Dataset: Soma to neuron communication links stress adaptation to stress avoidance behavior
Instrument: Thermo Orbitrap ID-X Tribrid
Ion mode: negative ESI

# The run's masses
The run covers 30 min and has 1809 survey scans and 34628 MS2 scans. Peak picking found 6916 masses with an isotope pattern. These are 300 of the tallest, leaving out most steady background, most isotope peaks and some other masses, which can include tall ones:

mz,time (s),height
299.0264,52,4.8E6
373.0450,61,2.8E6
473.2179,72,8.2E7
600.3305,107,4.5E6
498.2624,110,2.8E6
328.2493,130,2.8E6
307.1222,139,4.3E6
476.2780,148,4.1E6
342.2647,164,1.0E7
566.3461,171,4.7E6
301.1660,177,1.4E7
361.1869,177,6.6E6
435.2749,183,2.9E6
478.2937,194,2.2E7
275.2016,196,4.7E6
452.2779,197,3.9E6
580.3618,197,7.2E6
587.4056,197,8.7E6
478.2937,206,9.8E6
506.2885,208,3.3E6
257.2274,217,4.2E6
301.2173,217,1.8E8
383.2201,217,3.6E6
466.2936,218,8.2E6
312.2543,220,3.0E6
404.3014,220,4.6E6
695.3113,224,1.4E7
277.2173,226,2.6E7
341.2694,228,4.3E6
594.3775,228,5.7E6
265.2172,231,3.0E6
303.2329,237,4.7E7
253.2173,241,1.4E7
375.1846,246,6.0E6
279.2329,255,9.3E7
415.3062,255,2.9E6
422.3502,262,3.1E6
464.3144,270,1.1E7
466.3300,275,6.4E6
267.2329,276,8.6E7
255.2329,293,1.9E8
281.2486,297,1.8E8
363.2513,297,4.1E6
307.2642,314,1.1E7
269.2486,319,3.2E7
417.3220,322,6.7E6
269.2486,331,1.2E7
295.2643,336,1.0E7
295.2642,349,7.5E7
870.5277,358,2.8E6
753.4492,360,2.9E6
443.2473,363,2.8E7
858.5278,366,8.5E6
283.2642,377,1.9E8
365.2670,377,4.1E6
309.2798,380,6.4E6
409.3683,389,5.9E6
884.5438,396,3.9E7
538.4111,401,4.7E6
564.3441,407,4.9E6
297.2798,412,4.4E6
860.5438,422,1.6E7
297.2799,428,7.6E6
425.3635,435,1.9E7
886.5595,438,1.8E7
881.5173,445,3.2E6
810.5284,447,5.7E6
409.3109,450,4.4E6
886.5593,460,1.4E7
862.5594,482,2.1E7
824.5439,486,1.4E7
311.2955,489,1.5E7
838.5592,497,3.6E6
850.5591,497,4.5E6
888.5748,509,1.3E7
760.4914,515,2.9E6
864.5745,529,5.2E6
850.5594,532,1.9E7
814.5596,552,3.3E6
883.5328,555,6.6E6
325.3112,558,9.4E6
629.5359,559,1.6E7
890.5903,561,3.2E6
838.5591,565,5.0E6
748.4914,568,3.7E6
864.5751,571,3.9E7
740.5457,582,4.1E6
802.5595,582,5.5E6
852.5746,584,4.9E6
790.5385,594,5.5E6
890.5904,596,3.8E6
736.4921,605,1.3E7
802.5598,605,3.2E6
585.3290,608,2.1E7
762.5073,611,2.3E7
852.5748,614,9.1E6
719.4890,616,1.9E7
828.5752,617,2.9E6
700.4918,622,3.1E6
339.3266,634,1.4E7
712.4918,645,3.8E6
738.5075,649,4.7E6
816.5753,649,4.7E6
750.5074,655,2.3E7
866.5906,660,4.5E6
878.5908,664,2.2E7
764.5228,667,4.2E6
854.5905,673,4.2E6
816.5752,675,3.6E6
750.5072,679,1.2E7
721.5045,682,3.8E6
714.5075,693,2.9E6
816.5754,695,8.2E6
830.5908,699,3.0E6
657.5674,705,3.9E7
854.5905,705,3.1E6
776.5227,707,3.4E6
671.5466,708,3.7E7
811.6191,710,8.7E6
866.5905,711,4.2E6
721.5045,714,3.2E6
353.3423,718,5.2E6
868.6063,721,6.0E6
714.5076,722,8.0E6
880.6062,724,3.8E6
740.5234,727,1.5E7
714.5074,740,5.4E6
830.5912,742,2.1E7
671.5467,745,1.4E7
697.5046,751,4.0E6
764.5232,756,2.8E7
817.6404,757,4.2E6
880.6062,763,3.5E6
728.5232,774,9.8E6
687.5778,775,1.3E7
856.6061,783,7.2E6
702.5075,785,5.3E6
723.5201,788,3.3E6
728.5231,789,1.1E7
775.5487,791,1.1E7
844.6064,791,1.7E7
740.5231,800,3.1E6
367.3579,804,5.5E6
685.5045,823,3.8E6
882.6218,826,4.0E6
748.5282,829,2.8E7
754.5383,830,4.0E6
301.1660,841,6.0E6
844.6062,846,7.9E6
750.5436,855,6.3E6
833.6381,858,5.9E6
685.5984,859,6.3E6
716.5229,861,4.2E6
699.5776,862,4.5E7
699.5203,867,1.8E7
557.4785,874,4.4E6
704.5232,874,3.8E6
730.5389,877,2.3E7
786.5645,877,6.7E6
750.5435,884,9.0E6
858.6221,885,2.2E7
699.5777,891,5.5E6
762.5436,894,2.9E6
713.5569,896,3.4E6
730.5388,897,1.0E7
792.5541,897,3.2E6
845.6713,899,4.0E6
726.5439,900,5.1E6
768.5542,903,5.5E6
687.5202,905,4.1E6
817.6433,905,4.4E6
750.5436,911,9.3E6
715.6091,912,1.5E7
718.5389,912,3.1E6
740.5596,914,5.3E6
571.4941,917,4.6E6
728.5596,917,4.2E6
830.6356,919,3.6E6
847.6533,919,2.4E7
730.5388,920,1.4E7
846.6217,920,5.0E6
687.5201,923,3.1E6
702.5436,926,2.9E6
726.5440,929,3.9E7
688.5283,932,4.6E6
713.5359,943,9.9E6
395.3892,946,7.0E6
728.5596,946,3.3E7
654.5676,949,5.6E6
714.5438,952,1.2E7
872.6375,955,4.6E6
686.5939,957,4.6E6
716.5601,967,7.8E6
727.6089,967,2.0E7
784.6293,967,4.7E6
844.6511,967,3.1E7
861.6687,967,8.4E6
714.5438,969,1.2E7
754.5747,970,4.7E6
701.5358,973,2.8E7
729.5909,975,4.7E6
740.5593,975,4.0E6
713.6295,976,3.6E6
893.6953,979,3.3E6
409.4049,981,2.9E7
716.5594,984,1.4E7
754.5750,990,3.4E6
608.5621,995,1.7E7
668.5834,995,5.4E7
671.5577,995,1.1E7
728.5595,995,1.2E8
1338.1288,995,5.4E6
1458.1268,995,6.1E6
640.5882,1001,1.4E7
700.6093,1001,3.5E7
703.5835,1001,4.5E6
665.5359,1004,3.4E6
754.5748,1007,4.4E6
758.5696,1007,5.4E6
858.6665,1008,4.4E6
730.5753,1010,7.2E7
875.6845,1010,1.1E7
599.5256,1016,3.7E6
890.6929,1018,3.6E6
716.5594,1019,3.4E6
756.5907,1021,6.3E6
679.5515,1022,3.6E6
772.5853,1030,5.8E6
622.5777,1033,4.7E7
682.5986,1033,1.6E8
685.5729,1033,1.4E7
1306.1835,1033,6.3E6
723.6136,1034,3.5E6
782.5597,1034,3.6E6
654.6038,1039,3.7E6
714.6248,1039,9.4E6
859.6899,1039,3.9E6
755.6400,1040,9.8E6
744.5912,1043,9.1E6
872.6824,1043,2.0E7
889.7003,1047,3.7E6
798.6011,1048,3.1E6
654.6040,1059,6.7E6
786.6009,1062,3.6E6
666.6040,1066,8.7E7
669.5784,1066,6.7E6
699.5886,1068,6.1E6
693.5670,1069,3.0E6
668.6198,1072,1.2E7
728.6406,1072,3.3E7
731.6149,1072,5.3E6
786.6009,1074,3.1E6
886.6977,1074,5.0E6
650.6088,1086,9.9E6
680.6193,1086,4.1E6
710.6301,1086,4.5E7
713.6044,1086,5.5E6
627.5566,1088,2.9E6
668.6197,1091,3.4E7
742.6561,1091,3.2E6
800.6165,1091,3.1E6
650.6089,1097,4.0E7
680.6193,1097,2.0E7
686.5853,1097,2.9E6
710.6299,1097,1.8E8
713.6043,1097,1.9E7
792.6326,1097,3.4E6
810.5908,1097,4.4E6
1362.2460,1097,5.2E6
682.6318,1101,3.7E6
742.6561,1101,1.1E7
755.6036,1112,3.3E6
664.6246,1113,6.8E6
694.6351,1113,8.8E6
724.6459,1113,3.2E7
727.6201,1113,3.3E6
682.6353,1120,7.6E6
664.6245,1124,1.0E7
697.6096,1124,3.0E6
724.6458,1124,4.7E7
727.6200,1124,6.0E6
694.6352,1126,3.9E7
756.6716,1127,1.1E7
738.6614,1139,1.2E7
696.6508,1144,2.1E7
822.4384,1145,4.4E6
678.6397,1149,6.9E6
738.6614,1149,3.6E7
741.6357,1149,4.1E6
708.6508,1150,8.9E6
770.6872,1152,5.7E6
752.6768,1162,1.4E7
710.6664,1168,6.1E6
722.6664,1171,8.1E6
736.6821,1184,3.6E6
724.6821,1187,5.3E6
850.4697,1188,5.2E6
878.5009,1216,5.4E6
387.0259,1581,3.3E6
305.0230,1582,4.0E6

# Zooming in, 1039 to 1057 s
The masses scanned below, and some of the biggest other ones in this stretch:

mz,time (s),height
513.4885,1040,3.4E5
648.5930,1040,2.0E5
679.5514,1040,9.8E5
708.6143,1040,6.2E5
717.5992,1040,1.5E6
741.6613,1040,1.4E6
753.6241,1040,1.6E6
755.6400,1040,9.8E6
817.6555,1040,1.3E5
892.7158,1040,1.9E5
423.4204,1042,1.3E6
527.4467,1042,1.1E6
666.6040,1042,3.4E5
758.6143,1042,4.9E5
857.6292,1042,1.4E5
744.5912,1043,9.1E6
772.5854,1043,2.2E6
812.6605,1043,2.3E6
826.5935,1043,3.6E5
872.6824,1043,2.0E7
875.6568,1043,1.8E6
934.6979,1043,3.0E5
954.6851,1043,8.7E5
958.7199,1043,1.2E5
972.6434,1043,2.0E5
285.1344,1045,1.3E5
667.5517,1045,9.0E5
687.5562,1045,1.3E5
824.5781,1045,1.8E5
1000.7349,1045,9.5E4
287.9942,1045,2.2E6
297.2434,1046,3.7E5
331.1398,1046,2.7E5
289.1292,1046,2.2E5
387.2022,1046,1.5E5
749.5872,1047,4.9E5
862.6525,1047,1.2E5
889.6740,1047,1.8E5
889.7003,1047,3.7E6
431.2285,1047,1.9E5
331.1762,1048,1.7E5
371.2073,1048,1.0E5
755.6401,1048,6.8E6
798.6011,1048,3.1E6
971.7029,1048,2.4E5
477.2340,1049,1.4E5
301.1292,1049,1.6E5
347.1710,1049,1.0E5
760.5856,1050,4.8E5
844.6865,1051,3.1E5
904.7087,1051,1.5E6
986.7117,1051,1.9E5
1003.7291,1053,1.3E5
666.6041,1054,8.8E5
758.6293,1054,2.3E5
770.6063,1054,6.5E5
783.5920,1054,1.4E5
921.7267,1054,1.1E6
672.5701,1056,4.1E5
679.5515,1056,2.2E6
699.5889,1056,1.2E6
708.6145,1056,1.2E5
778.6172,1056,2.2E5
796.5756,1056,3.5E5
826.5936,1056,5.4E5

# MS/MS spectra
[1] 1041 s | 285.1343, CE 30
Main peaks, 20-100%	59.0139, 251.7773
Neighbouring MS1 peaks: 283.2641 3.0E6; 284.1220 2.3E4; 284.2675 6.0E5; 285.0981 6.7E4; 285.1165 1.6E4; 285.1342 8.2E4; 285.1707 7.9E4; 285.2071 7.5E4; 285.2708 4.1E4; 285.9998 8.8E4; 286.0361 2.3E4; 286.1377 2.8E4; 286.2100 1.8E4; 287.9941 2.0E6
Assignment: The ion is C14H21O6-. This scan alone may not settle the call. The spectrum may be mixed.
Peak assignments: 59.0139 C2H3O2-

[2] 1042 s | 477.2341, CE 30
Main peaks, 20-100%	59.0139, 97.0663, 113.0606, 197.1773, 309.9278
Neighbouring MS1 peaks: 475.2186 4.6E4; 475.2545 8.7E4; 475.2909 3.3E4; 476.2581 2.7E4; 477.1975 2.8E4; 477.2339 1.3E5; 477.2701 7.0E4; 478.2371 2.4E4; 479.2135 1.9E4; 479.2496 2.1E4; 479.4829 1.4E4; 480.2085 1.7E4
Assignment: Best ion formula, uncertain: C22H37O11-. This scan alone may not settle the call.
Peak assignments: 113.0606 C6H9O2- | 97.0663 C6H9O- | 59.0139 C2H3O2-

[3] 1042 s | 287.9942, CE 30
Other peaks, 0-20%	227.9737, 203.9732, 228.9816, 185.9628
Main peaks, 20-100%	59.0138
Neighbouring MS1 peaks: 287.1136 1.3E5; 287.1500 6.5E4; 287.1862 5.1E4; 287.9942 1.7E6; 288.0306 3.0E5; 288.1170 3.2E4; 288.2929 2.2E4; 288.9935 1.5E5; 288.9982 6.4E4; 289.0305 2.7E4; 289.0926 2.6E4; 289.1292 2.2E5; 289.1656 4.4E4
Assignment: Precursor loses C2H4O2 to 227.9737. Formula candidates: C8H8N3O5P2- 0.66; C6H11NO8PS- 0.18. If right, neutral C8H9N3O5P2, [M-H]-. If C8H8N3O5P2-: fragments: 227.9737 C6H4N3O3P2-, 203.9732 C4H4N3O3P2-, 59.0138 C2H3O2-. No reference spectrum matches.

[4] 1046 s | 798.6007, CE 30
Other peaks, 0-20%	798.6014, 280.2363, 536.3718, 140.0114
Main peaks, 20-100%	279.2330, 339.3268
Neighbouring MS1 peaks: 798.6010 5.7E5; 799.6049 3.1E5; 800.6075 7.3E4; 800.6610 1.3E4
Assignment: [M-H]- of PE 18:2_22:0, C45H86NO8P (rule-based lipid annotation).
Peak assignments: 798.6014 C45H85NO8P- precursor | 339.3268 C22H43O2- | 279.2330 C18H31O2-

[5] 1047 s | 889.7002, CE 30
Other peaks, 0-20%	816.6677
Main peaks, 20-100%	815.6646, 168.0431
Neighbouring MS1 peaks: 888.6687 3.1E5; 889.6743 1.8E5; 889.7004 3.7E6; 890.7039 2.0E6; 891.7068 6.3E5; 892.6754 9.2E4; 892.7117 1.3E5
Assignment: [M+CH3COO]- of SM 42:1;O3, C47H95N2O7P.
Peak assignments: 815.6646 C46H92N2O7P- loss of C3H6O2 | 168.0431 C4H11NO4P-

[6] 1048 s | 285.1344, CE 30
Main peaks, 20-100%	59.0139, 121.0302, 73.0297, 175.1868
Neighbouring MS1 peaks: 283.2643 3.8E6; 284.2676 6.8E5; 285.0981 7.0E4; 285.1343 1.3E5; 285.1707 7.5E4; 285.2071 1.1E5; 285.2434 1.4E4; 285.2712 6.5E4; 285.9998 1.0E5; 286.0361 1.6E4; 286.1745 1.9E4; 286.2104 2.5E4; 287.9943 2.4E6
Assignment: Best ion formula, uncertain: C14H21O6-. The spectrum may be mixed.
Peak assignments: 121.0302 C7H5O2- loss of C7H16O4 | 73.0297 C3H5O2- | 59.0139 C2H3O2-

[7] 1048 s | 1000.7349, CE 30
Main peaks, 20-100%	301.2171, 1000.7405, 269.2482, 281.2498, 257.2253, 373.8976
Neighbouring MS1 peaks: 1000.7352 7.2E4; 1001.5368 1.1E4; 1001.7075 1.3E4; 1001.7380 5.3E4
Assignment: Best ion formula, uncertain: C59H103NO9P-. This scan alone may not settle the call.
Candidates for C59H104NO9P [M-H]-, with the chance of each: CCC=CCC=CCC=CCC=CCC=CCCCC(=O)OC(COC(=O)CCCCC=CCCCCCCCCCCC)COP(=O)(O)OCCNC(=O)CCCCCCCCCCCCCCC (0.14) | none of these (0.86)
Peak assignments: 1000.7405 C59H103NO9P- precursor | 301.2171 C20H29O2- | 269.2482 C17H33O2-

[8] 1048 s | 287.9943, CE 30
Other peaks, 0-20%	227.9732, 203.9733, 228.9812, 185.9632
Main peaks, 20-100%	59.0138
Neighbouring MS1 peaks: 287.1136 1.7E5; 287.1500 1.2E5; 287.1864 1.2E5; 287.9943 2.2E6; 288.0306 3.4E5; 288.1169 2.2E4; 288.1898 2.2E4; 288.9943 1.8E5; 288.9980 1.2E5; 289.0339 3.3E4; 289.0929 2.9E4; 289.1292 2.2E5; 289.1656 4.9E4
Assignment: Precursor loses C2H4O2 to 227.9732. Formula candidates: C8H8N3O5P2- 0.65; C6H11NO8PS- 0.27. If right, neutral C8H9N3O5P2, [M-H]-. If C8H8N3O5P2-: fragment formulas: 227.9732 C6H4N3O3P2-, 203.9733 C4H4N3O3P2-, 59.0138 C2H3O2-. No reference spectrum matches.

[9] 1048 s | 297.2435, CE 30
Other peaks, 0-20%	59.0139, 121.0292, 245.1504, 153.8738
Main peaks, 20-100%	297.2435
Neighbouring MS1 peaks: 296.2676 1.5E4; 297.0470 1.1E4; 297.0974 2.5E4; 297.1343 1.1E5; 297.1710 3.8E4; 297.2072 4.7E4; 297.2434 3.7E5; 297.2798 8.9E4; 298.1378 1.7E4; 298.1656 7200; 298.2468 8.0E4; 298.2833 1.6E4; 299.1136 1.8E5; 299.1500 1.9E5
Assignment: Best ion formula, uncertain: C18H33O3-.

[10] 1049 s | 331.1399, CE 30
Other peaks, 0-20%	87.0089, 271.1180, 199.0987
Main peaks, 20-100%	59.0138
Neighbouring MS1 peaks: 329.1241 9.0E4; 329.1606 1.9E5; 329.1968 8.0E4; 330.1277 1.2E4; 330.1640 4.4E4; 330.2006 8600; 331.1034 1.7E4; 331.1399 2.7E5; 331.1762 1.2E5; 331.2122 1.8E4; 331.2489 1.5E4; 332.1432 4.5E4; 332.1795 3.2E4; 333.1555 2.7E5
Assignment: The ion is C15H23O8-.
Peak assignments: 271.1180 C13H19O6- loss of C2H4O2 | 87.0089 C3H3O3- | 59.0138 C2H3O2-

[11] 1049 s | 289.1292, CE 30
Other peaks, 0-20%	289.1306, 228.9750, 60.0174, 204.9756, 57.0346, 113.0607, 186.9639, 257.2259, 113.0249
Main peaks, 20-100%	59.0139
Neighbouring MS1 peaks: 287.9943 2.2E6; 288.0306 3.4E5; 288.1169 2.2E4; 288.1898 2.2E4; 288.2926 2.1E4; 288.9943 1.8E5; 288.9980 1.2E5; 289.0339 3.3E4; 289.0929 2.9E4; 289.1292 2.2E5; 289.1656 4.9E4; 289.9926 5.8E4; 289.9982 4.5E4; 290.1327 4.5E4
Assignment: Best ion formula, uncertain: C13H21O7-. This scan alone may not settle the call. The spectrum may be mixed.
Peak assignments: 289.1306 C13H21O7- precursor | 113.0607 C6H9O2- loss of C7H12O5 | 59.0139 C2H3O2- | 57.0346 C3H5O-

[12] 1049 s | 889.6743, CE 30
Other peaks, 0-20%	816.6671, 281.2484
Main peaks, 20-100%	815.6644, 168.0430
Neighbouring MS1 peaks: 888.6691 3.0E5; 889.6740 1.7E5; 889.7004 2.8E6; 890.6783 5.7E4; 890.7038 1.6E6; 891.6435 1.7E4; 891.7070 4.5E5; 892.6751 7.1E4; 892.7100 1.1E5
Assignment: Best ion formula, uncertain: C49H95NO10P-. What was isolated is the M+1 isotope of that ion. The spectrum may be mixed.

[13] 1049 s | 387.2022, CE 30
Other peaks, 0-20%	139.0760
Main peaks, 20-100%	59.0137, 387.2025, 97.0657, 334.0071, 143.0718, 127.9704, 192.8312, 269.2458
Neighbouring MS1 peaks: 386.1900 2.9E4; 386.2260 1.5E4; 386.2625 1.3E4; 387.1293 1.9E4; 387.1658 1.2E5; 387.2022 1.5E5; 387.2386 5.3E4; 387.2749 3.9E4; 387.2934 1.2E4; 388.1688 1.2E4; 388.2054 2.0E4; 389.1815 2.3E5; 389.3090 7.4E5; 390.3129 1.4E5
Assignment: The ion is C19H31O8-.
Peak assignments: 387.2025 C19H31O8- precursor | 143.0718 C7H11O3- | 139.0760 C8H11O2- | 97.0657 C6H9O- | 59.0137 C2H3O2-

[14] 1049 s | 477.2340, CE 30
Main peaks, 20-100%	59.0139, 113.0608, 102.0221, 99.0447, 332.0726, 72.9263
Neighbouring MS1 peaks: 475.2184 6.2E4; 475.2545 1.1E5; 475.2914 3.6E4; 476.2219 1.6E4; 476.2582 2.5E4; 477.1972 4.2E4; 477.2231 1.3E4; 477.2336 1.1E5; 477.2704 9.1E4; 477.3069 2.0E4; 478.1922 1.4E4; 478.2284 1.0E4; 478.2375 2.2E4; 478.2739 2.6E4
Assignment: Best ion formula, uncertain: C22H37O11-. The spectrum may be mixed.
Peak assignments: 113.0608 C6H9O2- | 99.0447 C5H7O2- | 59.0139 C2H3O2-

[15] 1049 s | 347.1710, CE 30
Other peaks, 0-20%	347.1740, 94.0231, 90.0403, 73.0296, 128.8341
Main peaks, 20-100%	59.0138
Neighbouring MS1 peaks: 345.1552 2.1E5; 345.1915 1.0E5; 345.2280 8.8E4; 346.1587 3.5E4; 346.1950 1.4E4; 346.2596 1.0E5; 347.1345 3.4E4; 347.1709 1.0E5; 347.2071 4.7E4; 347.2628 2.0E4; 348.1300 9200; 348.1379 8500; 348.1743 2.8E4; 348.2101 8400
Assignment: Best ion formula, uncertain: C16H27O8-.
Peak assignments: 347.1740 C16H27O8- precursor | 73.0296 C3H5O2- | 59.0138 C2H3O2-

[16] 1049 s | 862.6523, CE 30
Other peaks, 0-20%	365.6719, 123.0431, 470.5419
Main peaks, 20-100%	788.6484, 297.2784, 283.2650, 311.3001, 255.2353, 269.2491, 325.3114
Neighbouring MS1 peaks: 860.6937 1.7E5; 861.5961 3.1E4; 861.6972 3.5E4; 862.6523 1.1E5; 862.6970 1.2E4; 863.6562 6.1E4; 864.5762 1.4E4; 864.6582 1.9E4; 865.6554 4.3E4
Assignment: Best ion formula, uncertain: C47H93NO10P-. This scan alone may not settle the call.

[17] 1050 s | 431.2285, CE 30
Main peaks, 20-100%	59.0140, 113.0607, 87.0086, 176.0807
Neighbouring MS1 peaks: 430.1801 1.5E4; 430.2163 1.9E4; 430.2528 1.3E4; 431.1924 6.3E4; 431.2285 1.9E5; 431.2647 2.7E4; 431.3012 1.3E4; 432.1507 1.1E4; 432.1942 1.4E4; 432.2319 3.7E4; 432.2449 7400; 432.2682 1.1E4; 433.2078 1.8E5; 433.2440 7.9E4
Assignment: The ion is C21H35O9-. This scan alone may not settle the call.
Peak assignments: 113.0607 C6H9O2- | 87.0086 C3H3O3- | 59.0140 C2H3O2-

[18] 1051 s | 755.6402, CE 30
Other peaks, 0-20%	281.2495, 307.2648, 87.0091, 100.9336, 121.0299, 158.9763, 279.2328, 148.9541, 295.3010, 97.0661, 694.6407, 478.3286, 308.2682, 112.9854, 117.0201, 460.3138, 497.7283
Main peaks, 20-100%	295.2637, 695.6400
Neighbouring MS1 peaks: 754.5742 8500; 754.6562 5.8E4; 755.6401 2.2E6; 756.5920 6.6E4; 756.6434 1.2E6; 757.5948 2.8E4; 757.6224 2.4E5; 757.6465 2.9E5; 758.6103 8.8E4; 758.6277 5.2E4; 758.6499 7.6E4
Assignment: No formula scored well. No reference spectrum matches.

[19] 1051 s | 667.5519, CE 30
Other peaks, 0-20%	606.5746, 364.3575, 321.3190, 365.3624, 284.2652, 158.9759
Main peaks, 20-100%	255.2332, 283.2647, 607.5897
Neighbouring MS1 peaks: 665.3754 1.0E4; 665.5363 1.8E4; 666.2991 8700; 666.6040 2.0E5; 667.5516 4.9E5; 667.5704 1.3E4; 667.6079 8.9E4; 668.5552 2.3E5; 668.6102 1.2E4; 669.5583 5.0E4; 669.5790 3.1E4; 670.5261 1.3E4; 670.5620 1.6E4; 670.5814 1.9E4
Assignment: Best ion formula, uncertain: C40H75O7-. This scan alone may not settle the call.
Peak assignments: 283.2647 C18H35O2- | 255.2332 C16H31O2-

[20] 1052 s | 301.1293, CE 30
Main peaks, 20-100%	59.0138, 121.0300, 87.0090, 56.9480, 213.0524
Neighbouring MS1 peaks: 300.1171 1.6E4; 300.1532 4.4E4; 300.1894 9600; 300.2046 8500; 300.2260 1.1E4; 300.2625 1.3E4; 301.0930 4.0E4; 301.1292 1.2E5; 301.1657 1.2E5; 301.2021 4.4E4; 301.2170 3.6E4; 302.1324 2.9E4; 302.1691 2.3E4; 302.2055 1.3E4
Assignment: Best ion formula, uncertain: C14H21O7-. The spectrum may be mixed.
Peak assignments: 121.0300 C7H5O2- loss of C7H16O5 | 87.0090 C3H3O3- | 59.0138 C2H3O2-

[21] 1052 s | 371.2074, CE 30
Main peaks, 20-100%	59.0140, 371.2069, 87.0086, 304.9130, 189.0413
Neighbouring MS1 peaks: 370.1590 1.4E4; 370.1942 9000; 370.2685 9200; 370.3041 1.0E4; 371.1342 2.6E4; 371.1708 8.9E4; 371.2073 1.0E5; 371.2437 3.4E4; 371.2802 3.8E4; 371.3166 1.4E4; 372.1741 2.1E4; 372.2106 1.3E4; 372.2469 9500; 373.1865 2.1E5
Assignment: The ion is C19H31O7-.
Peak assignments: 371.2069 C19H31O7- precursor | 189.0413 C7H9O6- loss of C12H22O | 87.0086 C3H3O3- | 59.0140 C2H3O2-

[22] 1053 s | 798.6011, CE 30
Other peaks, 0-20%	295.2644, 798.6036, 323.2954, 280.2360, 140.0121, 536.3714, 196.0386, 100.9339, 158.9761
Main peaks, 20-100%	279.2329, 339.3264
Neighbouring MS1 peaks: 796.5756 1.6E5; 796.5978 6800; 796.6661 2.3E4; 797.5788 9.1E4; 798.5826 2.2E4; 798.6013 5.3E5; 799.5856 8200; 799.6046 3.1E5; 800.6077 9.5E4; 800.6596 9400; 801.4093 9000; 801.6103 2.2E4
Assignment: The fragments point to phosphatidylethanolamine: PE 18:2_22:0, C45H86NO8P, [M-H]-.
Peak assignments: 798.6036 C45H85NO8P- precursor | 536.3714 C27H55NO7P- | 339.3264 C22H43O2- | 323.2954 C21H39O2- | 295.2644 C19H35O2- | 279.2329 C18H31O2- | 140.0121 C2H7NO4P-

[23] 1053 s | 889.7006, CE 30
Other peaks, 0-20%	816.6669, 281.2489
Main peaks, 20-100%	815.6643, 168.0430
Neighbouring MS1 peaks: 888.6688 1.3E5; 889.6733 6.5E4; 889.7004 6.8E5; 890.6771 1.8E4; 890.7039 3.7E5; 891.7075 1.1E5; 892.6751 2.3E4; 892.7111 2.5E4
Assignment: [M+CH3COO]- of SM 42:1;O3, C47H95N2O7P.
Peak assignments: 815.6643 C46H92N2O7P- loss of C3H6O2 | 168.0430 C4H11NO4P-

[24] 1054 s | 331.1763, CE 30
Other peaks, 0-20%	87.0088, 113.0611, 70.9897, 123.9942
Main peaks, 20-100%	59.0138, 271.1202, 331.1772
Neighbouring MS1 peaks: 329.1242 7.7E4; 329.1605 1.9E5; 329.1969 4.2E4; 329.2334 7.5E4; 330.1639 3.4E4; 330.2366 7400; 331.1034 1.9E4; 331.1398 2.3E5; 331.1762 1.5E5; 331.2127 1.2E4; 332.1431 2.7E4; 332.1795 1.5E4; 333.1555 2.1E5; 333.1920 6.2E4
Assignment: The ion is C16H27O7-.
Peak assignments: 331.1772 C16H27O7- precursor | 113.0611 C6H9O2- | 87.0088 C3H3O3- | 59.0138 C2H3O2-

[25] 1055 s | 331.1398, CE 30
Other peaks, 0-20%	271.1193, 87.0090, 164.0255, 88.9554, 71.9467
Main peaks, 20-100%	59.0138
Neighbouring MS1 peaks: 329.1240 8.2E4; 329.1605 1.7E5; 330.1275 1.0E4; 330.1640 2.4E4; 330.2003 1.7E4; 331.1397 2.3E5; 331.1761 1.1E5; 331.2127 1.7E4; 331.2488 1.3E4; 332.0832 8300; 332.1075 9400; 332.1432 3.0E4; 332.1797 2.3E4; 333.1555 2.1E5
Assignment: The ion is C15H23O8-.
Peak assignments: 271.1193 C13H19O6- loss of C2H4O2 | 87.0090 C3H3O3- | 59.0138 C2H3O2-

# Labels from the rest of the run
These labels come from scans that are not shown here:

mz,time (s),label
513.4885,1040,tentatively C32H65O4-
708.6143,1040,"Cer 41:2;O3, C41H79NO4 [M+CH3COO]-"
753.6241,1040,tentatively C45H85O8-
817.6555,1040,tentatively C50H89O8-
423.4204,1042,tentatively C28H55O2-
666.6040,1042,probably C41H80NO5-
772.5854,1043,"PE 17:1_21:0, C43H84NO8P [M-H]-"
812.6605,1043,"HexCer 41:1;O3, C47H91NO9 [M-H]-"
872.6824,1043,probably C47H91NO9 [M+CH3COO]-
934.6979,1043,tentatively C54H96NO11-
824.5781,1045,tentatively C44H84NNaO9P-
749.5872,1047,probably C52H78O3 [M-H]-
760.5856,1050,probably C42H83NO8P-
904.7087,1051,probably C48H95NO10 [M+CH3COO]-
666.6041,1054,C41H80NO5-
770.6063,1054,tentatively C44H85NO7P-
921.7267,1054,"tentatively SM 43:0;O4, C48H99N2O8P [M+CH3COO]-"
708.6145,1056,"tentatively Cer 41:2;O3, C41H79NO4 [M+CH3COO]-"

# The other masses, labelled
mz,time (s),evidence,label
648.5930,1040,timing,probably [M-H]- of the molecule that gives 708.6143 (Cer 41:2;O3)
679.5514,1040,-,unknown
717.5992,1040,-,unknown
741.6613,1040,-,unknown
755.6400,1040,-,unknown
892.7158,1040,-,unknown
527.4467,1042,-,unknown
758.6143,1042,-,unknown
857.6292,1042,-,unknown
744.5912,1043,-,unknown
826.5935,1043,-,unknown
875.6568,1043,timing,probably [M+NO3]- of the molecule that gives 812.6605 (HexCer 41:1;O3)
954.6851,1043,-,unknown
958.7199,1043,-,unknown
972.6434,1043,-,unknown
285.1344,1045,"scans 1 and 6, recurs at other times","probably C14H21O6- (the spectrum may be mixed) (perhaps background, or a peak's tail)"
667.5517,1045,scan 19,tentatively C40H75O7-
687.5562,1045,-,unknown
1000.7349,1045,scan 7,tentatively C59H103NO9P-
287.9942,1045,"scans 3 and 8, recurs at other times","unknown (perhaps background, or a peak's tail)"
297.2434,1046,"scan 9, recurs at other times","tentatively C18H33O3- (perhaps background, or a peak's tail)"
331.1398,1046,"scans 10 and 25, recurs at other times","C15H23O8- (perhaps background, or a peak's tail)"
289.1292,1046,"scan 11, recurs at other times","tentatively C13H21O7- (the spectrum may be mixed) (perhaps background, or a peak's tail)"
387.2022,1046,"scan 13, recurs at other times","C19H31O8- (perhaps background, or a peak's tail)"
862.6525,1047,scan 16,tentatively C47H93NO10P-
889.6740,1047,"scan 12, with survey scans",probably an isotope peak of 888.6693
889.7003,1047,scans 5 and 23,"SM 42:1;O3, C47H95N2O7P [M+CH3COO]-"
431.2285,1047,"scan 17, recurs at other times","probably C21H35O9- (perhaps background, or a peak's tail)"
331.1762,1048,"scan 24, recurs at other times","C16H27O7- (perhaps background, or a peak's tail)"
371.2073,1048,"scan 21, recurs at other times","C19H31O7- (perhaps background, or a peak's tail)"
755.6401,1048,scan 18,unknown
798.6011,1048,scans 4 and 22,"PE 18:2_22:0, C45H86NO8P [M-H]-"
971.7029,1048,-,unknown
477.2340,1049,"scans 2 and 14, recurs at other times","tentatively C22H37O11- (perhaps background, or a peak's tail)"
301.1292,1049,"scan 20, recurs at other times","tentatively C14H21O7- (the spectrum may be mixed) (perhaps background, or a peak's tail)"
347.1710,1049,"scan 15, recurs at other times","tentatively C16H27O8- (perhaps background, or a peak's tail)"
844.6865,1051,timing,probably [M-H]- of the molecule that gives 904.7087 (C48H95NO10)
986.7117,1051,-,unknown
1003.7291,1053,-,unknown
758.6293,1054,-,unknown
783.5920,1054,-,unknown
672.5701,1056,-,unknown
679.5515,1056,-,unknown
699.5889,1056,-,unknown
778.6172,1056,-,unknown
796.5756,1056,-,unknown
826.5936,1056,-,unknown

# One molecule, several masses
- At 1040 s, 2 masses probably come from one molecule, Cer 41:2;O3 (C41H79NO4): 708.6143 [M+CH3COO]- and 648.5930 [M-H]-.
- At 1043 s, 2 masses probably come from one molecule, HexCer 41:1;O3 (C47H91NO9): 812.6605 [M-H]- and 875.6568 [M+NO3]-.
- At 1051 s, 2 masses probably come from one molecule, C48H95NO10: 904.7087 [M+CH3COO]- and 844.6865 [M-H]-.